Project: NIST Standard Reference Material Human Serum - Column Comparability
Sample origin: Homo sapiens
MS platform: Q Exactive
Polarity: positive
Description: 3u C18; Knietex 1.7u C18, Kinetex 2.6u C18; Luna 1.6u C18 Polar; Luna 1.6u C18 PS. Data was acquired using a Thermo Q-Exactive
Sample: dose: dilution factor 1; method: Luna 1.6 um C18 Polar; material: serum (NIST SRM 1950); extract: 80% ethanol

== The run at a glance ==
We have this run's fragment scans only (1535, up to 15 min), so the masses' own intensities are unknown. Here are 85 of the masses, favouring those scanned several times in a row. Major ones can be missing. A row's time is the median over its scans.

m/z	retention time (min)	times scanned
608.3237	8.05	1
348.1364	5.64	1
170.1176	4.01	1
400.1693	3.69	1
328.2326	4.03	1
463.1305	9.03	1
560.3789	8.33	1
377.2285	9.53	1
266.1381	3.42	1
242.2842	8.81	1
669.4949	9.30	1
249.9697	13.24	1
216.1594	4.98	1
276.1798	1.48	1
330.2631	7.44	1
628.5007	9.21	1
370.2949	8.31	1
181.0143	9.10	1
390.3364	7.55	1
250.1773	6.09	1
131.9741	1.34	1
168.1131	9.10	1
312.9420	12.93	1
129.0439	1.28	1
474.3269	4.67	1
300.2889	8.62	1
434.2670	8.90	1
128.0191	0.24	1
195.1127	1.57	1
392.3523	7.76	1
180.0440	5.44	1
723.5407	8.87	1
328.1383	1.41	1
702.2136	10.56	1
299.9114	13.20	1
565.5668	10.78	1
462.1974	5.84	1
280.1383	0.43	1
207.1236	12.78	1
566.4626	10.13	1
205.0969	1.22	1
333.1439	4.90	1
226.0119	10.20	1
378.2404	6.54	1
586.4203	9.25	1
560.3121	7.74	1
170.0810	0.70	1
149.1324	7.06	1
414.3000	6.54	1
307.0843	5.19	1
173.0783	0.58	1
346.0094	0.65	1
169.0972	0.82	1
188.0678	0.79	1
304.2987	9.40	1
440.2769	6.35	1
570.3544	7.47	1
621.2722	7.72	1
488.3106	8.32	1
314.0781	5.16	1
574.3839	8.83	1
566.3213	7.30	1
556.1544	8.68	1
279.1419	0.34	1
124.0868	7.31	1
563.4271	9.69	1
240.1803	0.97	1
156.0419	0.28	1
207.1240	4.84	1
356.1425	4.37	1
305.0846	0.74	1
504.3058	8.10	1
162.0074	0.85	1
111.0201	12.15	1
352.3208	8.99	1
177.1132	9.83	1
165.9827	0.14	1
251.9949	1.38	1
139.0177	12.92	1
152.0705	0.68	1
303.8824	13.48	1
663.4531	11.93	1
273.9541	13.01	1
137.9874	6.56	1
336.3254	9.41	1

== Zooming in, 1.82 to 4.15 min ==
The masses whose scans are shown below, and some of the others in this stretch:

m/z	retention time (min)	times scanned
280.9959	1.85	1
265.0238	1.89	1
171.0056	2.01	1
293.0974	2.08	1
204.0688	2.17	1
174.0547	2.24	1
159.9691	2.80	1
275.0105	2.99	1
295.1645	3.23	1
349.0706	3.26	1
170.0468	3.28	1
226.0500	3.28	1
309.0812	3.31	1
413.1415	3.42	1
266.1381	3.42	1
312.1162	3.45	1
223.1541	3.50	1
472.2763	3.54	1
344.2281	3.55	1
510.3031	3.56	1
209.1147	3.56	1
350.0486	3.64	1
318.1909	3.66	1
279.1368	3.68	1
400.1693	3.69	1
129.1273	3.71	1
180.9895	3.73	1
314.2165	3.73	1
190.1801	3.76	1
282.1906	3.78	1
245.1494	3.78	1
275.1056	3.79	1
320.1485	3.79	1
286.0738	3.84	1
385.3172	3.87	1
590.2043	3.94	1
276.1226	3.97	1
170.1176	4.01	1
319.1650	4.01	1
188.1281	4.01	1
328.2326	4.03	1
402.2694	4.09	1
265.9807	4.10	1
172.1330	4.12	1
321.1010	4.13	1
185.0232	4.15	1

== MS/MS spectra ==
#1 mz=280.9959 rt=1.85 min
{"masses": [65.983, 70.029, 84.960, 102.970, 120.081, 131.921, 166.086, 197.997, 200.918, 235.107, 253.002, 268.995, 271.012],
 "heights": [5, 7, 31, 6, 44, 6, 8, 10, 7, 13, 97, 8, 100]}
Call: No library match. No confident formula. Mass differences fit CO to 253.002.

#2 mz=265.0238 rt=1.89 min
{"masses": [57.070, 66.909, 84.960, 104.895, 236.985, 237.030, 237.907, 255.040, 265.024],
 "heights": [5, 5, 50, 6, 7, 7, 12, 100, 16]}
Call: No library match. No confident formula. Mass differences fit C6H12O6 to 84.960. By mass alone: 57.070 C4H9+.

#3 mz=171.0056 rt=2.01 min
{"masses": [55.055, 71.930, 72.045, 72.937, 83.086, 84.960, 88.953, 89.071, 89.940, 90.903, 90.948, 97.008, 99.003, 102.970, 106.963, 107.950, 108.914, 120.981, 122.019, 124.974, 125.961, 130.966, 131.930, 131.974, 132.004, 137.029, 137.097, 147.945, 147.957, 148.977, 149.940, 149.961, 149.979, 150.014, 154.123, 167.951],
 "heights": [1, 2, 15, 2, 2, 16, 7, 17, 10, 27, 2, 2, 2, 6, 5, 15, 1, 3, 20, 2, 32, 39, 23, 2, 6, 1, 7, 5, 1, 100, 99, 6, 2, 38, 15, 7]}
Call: Reads as inorganic or metal-containing ion. Confidence 0.80.

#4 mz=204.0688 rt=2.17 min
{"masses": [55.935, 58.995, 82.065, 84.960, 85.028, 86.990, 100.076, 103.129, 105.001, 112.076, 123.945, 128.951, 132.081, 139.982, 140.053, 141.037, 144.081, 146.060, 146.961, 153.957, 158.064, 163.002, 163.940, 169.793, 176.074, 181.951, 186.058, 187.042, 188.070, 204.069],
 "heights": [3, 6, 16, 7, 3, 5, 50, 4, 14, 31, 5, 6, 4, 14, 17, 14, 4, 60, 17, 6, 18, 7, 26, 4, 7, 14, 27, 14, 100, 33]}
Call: The ion is C8H14NO3S+.

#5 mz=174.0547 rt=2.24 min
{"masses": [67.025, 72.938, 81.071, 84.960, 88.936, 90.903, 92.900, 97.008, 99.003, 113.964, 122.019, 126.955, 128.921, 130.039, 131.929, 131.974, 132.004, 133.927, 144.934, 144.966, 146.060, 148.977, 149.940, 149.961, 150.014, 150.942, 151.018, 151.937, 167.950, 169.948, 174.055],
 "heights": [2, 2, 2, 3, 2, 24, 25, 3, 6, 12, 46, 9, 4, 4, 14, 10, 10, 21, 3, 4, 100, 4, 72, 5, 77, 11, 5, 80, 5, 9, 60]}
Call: Best ion formula, uncertain: C10H8NO2+. This spectrum alone may not be enough to confirm it. Much of the strong signal is not assigned to this ion.

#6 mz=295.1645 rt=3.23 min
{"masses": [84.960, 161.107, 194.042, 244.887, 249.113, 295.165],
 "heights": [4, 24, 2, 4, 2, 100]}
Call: Best ion formula, uncertain: C15H23N2O4+. Confidence 0.51.
Fragment ions:
  161.107 C10H13N2+
  249.113 C14H17O4+
  295.165 C15H23N2O4+ (precursor)

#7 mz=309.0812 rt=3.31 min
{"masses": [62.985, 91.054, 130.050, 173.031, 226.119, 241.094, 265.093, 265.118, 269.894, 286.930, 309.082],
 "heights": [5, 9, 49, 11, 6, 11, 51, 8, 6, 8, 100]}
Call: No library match. No confident formula. Mass differences fit CO2 to 265.093. By mass alone: 130.050 C5H8NO3+, 91.054 C7H7+.

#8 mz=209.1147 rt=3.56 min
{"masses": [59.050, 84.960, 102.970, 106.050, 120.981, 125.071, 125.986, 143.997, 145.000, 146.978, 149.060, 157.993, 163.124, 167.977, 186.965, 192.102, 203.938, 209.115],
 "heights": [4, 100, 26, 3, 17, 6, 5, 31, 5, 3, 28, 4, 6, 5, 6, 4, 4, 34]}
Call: Best ion formula, uncertain: C10H18NaO3+. This spectrum alone may not be enough to confirm it. Much of the strong signal is not assigned to this ion.

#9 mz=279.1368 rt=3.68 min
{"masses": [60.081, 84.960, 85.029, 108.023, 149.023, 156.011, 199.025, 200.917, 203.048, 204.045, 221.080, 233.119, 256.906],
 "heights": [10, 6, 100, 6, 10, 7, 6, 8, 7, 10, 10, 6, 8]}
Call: Best ion formula, uncertain: C11H23N2O4S+. Confidence 0.66.
Fragment ions:
  60.081 C3H10N+
  85.029 C4H5O2+
  149.023 C8H5O3+

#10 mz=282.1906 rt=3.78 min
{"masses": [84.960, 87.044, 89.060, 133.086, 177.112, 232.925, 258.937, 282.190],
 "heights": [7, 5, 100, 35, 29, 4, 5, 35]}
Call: Likely 18-Crown-6, C1COCCOCCOCCOCCOCCO1 (C12H24O6, [M+NH4]+). Confidence 0.79. Class: Organooxygen compounds.
Fragment ions:
  87.044 C4H7O2+
  89.060 C4H9O2+
  133.086 C6H13O3+
  177.112 C8H17O4+
  282.190 C12H28NO6+ (precursor)
Structure candidates for C12H24O6 [M+NH4]+, most likely first:
  18-Crown-6, C1COCCOCCOCCOCCOCCO1 0.79
  something else 0.21

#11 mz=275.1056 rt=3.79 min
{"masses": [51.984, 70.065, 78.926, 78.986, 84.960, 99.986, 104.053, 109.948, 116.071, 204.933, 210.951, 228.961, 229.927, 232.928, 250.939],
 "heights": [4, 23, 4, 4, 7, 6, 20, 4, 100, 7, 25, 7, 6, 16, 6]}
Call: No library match. Candidate ion formulas, none certain: C11H19N2O4S+ 0.15. By mass alone: 116.071 C5H10NO2+, 70.065 C4H8N+.

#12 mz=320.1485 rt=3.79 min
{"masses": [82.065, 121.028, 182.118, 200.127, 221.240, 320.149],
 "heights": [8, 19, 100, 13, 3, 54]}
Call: Likely formula C17H21NO5 ([M+H]+, ion C17H22NO5+). Confidence 0.77. Class: Benzene and substituted derivatives.
Fragment ions:
  82.065 C5H8N+
  121.028 C7H5O2+
  182.118 C10H16NO2+
  320.149 C17H22NO5+ (precursor)
Structure candidates for C17H21NO5 [M+H]+, most likely first:
  COC(=O)C1C(OC(=O)c2ccc(O)cc2)CC2CCC1N2C 0.18
  COC(=O)C1C(OC(=O)c2cccc(O)c2)CC2CCC1N2C 0.06
  something else 0.76

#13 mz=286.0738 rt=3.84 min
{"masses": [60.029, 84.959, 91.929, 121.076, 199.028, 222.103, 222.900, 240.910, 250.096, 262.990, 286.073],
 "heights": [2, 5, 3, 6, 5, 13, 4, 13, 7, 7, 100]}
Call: Likely formula C15H12ClN3O ([M+H]+, ion C15H13ClN3O+).

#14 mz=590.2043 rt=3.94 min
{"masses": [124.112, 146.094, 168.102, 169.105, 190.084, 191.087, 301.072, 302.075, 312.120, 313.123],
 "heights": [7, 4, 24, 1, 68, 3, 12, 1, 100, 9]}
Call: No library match. No confident formula. By mass alone: 168.102 C9H14NO2+, 124.112 C8H14N+.

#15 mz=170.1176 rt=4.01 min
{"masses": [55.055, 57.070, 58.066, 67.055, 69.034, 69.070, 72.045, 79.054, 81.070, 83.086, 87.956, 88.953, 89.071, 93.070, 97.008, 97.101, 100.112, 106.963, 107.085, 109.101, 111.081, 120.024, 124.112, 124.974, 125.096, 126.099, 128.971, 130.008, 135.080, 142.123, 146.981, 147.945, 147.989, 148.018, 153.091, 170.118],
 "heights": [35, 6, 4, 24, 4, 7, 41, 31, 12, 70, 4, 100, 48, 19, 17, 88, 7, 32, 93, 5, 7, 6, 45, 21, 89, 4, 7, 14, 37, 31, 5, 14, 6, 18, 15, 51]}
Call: The ion is C9H16NO2+. Confidence 0.98.
Fragment ions:
  55.055 C4H7+
  57.070 C4H9+
  67.055 C5H7+
  69.034 C4H5O+
  69.070 C5H9+
  72.045 C3H6NO+
  79.054 C6H7+
  81.070 C6H9+
  83.086 C6H11+
  93.070 C7H9+
  97.101 C7H13+
  100.112 C6H14N+
  107.085 C8H11+
  109.101 C8H13+
  111.081 C7H11O+
  124.112 C8H14N+
  125.096 C8H13O+
  135.080 C9H11O+
  142.123 C8H16NO+
  153.091 C9H13O2+
  170.118 C9H16NO2+ (precursor)

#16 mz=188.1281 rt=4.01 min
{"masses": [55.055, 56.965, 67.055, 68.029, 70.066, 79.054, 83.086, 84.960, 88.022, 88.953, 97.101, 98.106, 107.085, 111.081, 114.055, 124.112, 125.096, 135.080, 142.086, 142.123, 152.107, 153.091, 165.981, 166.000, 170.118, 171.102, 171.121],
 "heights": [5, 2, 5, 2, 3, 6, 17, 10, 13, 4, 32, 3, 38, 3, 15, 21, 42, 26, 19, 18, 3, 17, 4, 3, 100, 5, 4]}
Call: Tentatively 9-amino-9-oxononanoic acid, NC(=O)CCCCCCCC(=O)O (C9H17NO3, [M+H]+). Confidence 0.51. Class: Fatty Acyls.
Fragment ions:
  55.055 C4H7+
  67.055 C5H7+
  79.054 C6H7+
  83.086 C6H11+
  97.101 C7H13+
  107.085 C8H11+
  114.055 C5H8NO2+
  124.112 C8H14N+
  125.096 C8H13O+
  135.080 C9H11O+
  142.086 C7H12NO2+
  142.123 C8H16NO+
  153.091 C9H13O2+
  170.118 C9H16NO2+
  171.102 C9H15O3+
Structure candidates for C9H17NO3 [M+H]+, most likely first:
  9-amino-9-oxononanoic acid, NC(=O)CCCCCCCC(=O)O 0.51
  8-amino-7-oxononanoic acid, CC(N)C(=O)CCCCCC(=O)O 0.07
  8-amino-2-methyl-8-oxooctanoic acid, CC(CCCCCC(N)=O)C(=O)O 0.05
  something else 0.37

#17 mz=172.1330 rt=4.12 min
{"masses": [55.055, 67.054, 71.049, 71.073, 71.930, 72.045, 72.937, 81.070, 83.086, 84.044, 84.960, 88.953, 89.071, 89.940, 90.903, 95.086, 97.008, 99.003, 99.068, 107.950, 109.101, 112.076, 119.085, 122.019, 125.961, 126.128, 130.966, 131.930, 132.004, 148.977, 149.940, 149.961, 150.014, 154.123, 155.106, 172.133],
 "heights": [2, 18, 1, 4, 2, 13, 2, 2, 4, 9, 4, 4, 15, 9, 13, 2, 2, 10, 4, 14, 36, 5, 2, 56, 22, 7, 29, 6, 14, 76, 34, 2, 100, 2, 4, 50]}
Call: Best ion formula, uncertain: C9H18NO2+. Much of the strong signal is not assigned to this ion.

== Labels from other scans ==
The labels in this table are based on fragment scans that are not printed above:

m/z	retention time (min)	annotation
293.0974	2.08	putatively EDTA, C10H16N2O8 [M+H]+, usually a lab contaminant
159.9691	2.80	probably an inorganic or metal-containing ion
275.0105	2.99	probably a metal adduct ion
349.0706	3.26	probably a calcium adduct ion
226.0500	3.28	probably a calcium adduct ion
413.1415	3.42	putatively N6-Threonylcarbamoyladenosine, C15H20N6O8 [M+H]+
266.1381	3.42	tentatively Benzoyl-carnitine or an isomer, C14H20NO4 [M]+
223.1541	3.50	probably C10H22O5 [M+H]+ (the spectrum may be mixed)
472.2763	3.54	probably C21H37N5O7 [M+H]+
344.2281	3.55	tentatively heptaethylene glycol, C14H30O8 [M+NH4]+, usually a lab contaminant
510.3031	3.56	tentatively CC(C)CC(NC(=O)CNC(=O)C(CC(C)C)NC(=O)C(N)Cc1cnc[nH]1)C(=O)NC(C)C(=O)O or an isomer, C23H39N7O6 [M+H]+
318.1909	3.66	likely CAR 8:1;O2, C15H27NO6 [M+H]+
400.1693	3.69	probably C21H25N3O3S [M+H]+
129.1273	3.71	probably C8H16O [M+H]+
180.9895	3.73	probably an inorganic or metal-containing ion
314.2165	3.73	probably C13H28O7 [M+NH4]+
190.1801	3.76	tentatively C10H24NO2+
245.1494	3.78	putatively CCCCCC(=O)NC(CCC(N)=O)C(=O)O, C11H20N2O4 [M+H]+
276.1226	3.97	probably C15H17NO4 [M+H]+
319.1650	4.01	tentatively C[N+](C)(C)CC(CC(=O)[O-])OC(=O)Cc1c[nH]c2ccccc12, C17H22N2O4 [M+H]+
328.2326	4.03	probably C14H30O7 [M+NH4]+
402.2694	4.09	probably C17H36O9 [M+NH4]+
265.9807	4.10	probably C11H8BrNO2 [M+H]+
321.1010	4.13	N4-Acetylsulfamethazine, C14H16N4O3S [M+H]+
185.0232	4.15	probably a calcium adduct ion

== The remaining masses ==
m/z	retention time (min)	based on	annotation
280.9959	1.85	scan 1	unlabelled
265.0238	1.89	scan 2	unlabelled
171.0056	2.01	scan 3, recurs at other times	probably an inorganic or metal-containing ion (perhaps background, or a peak's tail)
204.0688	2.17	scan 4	probably C8H14NO3S+
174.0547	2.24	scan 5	tentatively C10H8NO2+ (the spectrum may be mixed)
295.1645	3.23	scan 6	tentatively C15H23N2O4+
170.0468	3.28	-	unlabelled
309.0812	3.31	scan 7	unlabelled
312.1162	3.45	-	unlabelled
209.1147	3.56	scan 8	tentatively C10H18NaO3+ (the spectrum may be mixed)
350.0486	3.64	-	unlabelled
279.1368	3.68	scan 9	tentatively C11H23N2O4S+
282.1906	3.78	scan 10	likely 18-Crown-6, C12H24O6 [M+NH4]+, usually a lab contaminant
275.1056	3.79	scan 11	unlabelled
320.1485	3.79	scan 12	probably C17H21NO5 [M+H]+
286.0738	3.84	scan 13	probably C15H12ClN3O [M+H]+
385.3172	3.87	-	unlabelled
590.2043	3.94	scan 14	unlabelled
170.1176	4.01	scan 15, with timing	probably [M+H-H2O]+ of the molecule that gives 188.1281 (tentatively 9-amino-9-oxononanoic acid)
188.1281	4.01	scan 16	tentatively 9-amino-9-oxononanoic acid, C9H17NO3 [M+H]+
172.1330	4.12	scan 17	tentatively C9H18NO2+ (the spectrum may be mixed)

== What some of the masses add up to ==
- At 4.01 min, 2 masses probably come from one molecule, tentatively 9-amino-9-oxononanoic acid (C9H17NO3): 188.1281 [M+H]+ and 170.1176 [M+H-H2O]+.